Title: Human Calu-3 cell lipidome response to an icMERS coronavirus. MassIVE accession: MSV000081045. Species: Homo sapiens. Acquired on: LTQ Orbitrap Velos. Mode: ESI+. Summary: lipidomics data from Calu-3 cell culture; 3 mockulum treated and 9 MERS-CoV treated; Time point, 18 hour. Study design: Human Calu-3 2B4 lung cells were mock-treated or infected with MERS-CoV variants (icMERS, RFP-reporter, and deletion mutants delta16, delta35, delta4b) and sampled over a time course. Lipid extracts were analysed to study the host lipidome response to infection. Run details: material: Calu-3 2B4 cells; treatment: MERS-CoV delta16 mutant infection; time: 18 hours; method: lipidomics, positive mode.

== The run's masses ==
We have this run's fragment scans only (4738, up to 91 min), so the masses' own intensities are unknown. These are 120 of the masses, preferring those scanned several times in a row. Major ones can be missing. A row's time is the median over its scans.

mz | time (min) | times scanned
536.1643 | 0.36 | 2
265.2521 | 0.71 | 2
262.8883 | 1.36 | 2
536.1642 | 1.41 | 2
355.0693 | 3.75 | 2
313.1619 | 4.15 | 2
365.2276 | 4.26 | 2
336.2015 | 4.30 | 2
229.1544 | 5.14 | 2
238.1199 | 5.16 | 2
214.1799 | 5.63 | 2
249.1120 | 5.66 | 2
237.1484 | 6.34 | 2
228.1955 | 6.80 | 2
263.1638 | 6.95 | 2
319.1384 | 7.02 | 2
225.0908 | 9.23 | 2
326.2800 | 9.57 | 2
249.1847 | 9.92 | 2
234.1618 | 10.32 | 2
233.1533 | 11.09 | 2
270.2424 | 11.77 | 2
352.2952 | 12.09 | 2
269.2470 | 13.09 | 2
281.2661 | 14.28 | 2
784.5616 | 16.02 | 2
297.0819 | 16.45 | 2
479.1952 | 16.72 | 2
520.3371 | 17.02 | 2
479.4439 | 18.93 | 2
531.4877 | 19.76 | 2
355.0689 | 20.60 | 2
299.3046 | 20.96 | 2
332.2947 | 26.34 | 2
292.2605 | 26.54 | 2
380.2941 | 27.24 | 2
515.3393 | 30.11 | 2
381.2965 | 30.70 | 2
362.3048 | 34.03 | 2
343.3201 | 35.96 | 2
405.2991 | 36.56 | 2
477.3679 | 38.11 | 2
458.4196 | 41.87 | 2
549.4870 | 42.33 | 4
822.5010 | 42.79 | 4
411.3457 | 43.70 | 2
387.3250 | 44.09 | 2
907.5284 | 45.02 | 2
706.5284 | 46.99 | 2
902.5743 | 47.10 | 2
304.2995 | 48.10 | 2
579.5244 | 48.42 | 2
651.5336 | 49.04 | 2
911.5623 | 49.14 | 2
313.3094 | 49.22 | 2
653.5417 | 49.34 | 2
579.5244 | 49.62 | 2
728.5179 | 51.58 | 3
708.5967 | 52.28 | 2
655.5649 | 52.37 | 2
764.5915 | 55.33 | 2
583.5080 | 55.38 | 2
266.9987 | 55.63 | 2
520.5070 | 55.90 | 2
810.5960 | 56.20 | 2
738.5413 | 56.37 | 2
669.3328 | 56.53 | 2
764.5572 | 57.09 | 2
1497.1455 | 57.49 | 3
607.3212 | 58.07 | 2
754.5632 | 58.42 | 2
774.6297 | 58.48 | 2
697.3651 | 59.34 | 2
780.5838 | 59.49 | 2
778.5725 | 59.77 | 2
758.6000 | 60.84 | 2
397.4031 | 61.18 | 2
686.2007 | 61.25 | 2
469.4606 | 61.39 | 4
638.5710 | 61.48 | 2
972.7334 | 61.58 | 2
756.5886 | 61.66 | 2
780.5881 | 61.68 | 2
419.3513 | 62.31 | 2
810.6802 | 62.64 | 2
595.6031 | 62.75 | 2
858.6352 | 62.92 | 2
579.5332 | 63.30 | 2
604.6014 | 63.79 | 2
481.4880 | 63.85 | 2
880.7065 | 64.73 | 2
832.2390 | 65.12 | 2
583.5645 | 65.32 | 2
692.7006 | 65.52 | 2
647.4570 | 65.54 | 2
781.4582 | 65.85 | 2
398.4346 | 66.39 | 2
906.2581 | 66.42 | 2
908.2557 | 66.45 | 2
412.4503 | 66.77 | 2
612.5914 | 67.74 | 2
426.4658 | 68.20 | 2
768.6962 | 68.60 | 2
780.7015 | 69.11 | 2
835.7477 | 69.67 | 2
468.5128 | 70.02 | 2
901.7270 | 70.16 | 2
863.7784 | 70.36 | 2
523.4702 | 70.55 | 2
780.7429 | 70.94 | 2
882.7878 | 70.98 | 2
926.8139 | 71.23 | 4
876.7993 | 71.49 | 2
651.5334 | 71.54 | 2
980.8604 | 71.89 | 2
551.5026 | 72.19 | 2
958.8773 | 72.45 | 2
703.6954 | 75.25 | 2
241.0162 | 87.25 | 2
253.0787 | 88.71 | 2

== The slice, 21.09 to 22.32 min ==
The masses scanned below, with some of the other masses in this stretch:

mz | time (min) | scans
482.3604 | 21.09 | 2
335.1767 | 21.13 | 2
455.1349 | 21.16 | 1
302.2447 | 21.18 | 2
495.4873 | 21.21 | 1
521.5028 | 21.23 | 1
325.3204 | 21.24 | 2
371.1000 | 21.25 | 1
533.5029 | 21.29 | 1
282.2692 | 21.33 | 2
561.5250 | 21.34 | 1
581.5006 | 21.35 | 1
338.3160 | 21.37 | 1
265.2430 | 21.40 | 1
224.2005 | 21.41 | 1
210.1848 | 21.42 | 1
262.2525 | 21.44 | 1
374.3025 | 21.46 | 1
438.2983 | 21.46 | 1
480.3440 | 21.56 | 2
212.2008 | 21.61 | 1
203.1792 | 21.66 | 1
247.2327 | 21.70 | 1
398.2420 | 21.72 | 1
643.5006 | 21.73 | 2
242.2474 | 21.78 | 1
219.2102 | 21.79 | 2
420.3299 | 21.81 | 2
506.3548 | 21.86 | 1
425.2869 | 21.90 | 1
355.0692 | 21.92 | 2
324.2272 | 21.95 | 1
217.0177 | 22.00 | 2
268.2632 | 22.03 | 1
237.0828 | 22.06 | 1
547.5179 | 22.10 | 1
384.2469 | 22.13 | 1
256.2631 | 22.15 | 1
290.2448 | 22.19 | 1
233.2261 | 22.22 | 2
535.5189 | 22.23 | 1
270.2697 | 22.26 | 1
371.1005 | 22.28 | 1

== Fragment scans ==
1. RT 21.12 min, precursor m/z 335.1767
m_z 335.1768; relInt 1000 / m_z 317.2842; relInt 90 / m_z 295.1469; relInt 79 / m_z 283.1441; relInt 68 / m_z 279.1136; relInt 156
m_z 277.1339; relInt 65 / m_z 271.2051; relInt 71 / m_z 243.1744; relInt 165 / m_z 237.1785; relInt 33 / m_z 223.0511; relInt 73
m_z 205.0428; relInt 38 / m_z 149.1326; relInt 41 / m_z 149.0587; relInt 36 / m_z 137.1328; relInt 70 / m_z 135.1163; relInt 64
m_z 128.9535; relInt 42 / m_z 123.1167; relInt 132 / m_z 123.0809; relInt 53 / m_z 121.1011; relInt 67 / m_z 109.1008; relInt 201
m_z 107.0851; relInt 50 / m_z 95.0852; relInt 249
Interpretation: Losses from the precursor: C4H8 to 279.1136. Low-mass fragments fit 149.1326 C11H17+, 137.1328 C10H17+, 135.1163 C10H15+, 123.1167 C9H15+, 123.0809 C8H11O+, 121.1011 C9H13+, 109.1008 C8H13+, 107.0851 C8H11+, 95.0852 C7H11+.

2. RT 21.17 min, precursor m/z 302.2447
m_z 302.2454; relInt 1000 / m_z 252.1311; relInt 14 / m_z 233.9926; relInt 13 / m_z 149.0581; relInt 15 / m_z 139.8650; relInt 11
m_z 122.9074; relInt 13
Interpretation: The ion is C18H33NNaO+. Another ion of the same compound would help confirm this.

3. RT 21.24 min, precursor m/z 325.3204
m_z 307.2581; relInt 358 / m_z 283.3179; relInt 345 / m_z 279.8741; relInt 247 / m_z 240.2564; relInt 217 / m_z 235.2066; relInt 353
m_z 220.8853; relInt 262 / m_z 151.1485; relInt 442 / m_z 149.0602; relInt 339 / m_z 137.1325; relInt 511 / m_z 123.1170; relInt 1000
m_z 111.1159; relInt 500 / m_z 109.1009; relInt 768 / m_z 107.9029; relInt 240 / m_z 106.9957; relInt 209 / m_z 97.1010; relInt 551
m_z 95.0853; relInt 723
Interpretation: Tentative composition C20H41N2O+. Estimated probability 0.66.
Assigned peaks:
- 95.0853 C7H11+
- 97.1010 C7H13+
- 109.1009 C8H13+
- 111.1159 C8H15+
- 123.1170 C9H15+
- 137.1325 C10H17+
- 151.1485 C11H19+

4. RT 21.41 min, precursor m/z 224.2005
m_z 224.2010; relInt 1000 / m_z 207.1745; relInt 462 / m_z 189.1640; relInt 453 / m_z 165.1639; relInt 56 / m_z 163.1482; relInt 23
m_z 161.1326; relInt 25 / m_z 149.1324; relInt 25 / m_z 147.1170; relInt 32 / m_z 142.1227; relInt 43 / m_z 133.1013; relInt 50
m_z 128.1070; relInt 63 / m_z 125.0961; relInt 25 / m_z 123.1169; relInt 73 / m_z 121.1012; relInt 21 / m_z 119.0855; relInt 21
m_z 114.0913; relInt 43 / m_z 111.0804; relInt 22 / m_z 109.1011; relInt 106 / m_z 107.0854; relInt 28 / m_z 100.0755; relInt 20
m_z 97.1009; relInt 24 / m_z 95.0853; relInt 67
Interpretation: Tentatively the lipid FA 14:2 amide (C14H25NO, [M+H]+). Estimated probability 0.75.
Assigned peaks:
- 95.0853 C7H11+
- 97.1009 C7H13+
- 100.0755 C5H10NO+
- 107.0854 C8H11+
- 109.1011 C8H13+
- 111.0804 C7H11O+
- 114.0913 C6H12NO+
- 119.0855 C9H11+
- 121.1012 C9H13+
- 123.1169 C9H15+
- 125.0961 C8H13O+
- 128.1070 C7H14NO+
- 142.1227 C8H16NO+
- 147.1170 C11H15+
- 149.1324 C11H17+
- 161.1326 C12H17+
- 163.1482 C12H19+
- 165.1639 C12H21+
- 189.1640 C14H21+
- 207.1745 C14H23O+
- 224.2010 C14H26NO+ precursor

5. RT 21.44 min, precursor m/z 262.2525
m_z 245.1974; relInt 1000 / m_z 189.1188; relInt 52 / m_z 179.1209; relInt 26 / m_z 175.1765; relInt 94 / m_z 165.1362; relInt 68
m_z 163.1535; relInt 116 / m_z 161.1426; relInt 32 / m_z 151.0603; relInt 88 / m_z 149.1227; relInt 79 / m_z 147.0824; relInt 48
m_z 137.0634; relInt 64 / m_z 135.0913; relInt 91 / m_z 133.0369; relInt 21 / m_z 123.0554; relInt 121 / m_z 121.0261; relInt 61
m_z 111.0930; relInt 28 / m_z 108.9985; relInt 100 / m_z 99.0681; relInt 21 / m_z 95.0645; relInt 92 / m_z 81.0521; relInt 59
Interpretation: Tentative composition C18H32N+. A better scan would help confirm this. Some main peaks are unassigned, so the spectrum may be mixed.

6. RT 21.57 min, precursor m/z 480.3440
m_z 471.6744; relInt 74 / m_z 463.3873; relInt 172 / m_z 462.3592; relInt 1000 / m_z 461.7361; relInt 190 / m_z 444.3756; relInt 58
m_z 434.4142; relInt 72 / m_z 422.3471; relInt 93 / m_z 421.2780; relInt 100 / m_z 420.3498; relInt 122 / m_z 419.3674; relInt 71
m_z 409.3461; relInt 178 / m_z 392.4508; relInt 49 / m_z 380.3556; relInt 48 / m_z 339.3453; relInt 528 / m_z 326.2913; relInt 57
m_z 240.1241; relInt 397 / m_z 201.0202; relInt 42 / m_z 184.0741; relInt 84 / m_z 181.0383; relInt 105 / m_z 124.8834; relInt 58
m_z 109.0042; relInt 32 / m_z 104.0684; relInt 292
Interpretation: The ion is C24H51NO6P+. A better scan would help confirm this.

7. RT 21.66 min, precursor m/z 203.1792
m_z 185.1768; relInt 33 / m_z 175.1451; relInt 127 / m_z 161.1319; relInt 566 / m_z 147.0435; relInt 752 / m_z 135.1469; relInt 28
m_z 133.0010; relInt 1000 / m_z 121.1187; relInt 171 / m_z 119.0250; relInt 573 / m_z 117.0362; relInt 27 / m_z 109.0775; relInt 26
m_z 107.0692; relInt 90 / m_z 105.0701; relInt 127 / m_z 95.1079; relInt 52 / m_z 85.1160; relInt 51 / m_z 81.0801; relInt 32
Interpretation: The ion is C15H23+. A better scan would help confirm this. Some main peaks are unassigned, so the spectrum may be mixed.

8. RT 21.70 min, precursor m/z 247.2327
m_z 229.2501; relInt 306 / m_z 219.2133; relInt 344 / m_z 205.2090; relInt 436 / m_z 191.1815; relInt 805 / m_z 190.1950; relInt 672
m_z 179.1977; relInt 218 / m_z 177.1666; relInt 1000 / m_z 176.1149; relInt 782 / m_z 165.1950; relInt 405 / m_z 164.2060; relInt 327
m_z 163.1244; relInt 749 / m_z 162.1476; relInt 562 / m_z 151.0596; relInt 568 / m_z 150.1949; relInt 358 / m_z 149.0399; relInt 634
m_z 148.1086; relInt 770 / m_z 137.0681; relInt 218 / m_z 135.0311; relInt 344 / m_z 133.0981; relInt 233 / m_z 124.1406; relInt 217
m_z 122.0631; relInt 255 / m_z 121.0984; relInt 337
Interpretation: Not annotated.

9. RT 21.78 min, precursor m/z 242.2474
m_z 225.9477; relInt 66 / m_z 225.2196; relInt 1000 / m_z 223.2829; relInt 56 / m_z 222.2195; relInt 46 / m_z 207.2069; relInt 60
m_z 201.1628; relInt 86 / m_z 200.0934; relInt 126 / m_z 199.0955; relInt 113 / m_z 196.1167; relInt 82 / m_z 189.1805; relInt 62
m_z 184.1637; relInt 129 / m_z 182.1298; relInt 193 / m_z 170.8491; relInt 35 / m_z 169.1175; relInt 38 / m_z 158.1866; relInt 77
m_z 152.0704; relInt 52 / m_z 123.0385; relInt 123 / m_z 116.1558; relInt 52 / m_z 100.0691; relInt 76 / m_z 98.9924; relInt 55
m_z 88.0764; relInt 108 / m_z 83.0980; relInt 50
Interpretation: Tentative composition C15H32NO+.

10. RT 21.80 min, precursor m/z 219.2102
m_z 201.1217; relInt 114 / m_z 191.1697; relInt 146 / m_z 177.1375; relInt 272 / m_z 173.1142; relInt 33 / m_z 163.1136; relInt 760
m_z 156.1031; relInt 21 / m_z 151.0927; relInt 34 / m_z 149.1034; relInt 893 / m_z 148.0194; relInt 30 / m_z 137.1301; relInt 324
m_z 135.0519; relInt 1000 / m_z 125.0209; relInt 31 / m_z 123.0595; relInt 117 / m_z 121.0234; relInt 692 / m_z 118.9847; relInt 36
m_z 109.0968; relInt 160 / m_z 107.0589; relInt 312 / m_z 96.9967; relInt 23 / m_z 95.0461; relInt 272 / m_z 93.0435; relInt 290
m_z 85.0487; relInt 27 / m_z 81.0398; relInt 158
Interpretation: The ion is C16H27+. A better scan would help confirm this. Some main peaks are unassigned, so the spectrum may be mixed.

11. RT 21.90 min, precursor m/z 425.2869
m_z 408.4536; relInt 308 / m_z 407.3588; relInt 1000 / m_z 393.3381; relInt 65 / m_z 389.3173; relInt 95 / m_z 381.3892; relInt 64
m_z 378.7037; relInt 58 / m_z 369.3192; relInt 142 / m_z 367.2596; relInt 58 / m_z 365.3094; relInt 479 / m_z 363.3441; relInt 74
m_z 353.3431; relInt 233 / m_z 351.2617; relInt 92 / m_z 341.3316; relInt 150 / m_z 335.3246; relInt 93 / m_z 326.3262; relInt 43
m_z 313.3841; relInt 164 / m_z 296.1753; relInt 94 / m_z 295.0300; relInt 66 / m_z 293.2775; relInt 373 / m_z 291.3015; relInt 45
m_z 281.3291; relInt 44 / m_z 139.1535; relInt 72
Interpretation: Tentative composition C22H42NaO6+. Another ion of the same compound would help confirm this.

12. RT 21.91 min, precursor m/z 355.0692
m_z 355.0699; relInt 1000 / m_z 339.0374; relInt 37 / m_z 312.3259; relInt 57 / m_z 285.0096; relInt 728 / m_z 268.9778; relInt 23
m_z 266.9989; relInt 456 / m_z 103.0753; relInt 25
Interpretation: Reads as siloxane background ion. Estimated probability 0.95.

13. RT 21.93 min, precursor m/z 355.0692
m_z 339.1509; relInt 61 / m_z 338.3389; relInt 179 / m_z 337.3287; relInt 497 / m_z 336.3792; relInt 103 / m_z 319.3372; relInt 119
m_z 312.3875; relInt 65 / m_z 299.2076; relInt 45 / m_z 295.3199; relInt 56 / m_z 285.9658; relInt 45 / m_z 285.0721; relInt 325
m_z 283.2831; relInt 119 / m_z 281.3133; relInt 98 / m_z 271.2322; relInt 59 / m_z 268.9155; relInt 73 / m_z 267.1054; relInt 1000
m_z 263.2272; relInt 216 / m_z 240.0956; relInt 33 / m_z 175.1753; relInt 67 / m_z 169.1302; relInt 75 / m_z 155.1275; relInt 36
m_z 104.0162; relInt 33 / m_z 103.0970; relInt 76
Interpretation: Reads as siloxane background ion. A better scan would help confirm this. Estimated probability 0.93.

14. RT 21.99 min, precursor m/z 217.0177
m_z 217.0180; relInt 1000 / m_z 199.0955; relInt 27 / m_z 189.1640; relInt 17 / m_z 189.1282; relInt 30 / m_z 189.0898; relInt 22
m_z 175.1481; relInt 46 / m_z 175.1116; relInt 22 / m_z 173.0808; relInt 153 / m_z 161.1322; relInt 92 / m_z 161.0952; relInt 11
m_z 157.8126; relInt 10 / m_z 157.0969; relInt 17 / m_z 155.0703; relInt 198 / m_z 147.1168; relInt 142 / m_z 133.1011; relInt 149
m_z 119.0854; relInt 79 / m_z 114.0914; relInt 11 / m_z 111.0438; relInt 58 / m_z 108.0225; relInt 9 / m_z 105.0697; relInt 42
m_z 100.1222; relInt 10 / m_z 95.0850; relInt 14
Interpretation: Low-mass fragments fit 111.0438 C6H7O2+.

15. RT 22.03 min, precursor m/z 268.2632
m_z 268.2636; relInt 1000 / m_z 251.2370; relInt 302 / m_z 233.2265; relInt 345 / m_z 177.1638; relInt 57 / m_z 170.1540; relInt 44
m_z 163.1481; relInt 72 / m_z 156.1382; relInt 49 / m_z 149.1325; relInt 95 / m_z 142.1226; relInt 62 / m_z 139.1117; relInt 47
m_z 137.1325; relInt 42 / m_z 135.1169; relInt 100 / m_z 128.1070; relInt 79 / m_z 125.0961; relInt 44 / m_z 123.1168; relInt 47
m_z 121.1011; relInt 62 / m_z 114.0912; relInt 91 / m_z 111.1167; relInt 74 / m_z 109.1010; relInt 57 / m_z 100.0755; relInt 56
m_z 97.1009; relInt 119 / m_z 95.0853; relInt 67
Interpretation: Tentatively the lipid FA 17:1 amide (C17H33NO, [M+H]+). Estimated probability 0.64.
Assigned peaks:
- 95.0853 C7H11+
- 97.1009 C7H13+
- 100.0755 C5H10NO+
- 109.1010 C8H13+
- 111.1167 C8H15+
- 114.0912 C6H12NO+
- 121.1011 C9H13+
- 123.1168 C9H15+
- 125.0961 C8H13O+
- 128.1070 C7H14NO+
- 135.1169 C10H15+
- 137.1325 C10H17+
- 139.1117 C9H15O+
- 142.1226 C8H16NO+
- 156.1382 C9H18NO+
- 170.1540 C10H20NO+
- 233.2265 C17H29+
- 251.2370 C17H31O+
- 268.2636 C17H34NO+ precursor

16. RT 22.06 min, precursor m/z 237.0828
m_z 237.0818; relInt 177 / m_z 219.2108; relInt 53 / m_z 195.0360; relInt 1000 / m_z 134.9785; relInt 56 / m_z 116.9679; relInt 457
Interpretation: Reads as inorganic or metal-containing ion. Estimated probability 0.93.

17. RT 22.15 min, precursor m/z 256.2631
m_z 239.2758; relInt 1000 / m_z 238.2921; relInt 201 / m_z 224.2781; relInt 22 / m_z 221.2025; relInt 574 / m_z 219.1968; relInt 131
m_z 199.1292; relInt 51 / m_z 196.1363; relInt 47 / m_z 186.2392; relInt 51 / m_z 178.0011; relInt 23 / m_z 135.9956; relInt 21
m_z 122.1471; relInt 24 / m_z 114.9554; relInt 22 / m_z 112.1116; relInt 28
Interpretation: Tentative composition C16H34NO+. Some main peaks are unassigned, so the spectrum may be mixed.

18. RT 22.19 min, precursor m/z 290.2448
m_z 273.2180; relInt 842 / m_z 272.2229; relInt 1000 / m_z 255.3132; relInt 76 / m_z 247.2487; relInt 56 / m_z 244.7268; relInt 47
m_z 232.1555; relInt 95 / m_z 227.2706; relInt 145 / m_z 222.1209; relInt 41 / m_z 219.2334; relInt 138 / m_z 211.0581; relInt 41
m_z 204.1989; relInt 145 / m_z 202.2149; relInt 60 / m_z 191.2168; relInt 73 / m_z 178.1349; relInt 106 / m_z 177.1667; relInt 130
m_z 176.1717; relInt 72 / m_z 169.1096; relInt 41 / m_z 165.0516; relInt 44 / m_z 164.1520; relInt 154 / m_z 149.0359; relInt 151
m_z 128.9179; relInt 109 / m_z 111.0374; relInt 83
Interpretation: The ion is C17H33NNaO+. Another ion of the same compound would help confirm this. Some main peaks are unassigned, so the spectrum may be mixed.

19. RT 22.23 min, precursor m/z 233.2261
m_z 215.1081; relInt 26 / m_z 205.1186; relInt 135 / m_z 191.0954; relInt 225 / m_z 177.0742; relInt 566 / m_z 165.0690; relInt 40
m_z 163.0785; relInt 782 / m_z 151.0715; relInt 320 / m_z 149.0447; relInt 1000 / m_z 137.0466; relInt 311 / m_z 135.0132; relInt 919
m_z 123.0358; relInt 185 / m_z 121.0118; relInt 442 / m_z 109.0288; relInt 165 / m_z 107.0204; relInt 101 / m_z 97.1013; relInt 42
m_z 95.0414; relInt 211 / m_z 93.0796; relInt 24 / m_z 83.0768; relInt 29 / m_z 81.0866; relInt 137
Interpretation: The ion is C17H29+. A better scan would help confirm this. Some main peaks are unassigned, so the spectrum may be mixed.

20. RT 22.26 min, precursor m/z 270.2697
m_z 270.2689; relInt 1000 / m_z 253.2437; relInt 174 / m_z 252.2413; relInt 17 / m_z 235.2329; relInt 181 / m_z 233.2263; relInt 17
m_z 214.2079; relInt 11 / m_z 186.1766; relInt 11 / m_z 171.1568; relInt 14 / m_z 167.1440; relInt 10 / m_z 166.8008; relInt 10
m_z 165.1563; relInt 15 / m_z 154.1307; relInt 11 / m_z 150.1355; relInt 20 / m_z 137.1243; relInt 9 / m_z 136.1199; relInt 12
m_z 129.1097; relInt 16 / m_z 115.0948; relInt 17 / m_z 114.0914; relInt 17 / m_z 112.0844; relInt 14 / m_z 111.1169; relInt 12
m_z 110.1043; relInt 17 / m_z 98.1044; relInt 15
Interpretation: Losses from the precursor: NH3 to 253.2437, H2O + NH3 to 235.2329.

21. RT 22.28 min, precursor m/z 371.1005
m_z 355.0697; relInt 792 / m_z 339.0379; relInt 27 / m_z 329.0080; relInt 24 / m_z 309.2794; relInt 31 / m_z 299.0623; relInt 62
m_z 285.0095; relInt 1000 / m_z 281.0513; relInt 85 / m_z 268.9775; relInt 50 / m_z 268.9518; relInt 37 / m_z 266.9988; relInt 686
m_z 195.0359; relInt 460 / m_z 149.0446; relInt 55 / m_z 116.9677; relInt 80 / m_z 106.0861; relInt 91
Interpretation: Reads as siloxane background ion. Estimated probability 0.95.

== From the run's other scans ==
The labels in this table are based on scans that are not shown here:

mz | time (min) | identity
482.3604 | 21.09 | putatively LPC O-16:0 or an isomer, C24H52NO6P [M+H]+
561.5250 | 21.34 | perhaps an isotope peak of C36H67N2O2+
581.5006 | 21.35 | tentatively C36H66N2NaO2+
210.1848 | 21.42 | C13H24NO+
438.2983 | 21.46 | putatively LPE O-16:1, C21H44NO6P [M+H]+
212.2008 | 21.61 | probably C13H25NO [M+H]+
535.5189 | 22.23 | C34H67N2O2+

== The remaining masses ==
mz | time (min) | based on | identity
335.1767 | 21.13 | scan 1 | no label
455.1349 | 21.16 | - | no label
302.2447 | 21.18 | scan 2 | probably C18H33NNaO+
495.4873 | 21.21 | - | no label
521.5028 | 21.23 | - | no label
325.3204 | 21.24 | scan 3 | tentatively C20H41N2O+
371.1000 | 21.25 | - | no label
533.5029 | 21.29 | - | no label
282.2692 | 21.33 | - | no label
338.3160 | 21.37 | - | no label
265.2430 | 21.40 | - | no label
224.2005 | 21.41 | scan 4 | tentatively FA 14:2 amide, C14H25NO [M+H]+
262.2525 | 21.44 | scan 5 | tentatively C18H32N+ (the spectrum may be mixed)
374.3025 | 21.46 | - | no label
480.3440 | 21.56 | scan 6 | probably C24H51NO6P+
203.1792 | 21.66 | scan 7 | probably C15H23+ (the spectrum may be mixed)
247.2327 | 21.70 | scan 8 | no label
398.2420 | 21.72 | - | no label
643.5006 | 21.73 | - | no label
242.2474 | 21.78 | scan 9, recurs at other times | tentatively C15H32NO+ (perhaps background, or a peak's tail)
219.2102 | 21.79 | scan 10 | probably C16H27+ (the spectrum may be mixed)
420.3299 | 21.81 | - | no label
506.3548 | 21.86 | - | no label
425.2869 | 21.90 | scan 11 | tentatively C22H42NaO6+
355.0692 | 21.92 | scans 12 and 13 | probably a siloxane background ion
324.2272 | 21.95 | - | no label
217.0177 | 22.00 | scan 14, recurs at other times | no label (perhaps background, or a peak's tail)
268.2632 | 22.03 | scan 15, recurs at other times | tentatively FA 17:1 amide, C17H33NO [M+H]+, usually a lab contaminant (perhaps background, or a peak's tail)
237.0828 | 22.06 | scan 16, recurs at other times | probably an inorganic or metal-containing ion (perhaps background, or a peak's tail)
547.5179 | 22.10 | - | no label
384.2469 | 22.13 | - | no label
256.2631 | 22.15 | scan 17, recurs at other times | tentatively C16H34NO+ (the spectrum may be mixed) (perhaps background, or a peak's tail)
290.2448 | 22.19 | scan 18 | probably C17H33NNaO+ (the spectrum may be mixed)
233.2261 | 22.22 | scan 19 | probably C17H29+ (the spectrum may be mixed)
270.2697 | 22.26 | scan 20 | no label
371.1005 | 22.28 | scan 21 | probably a siloxane background ion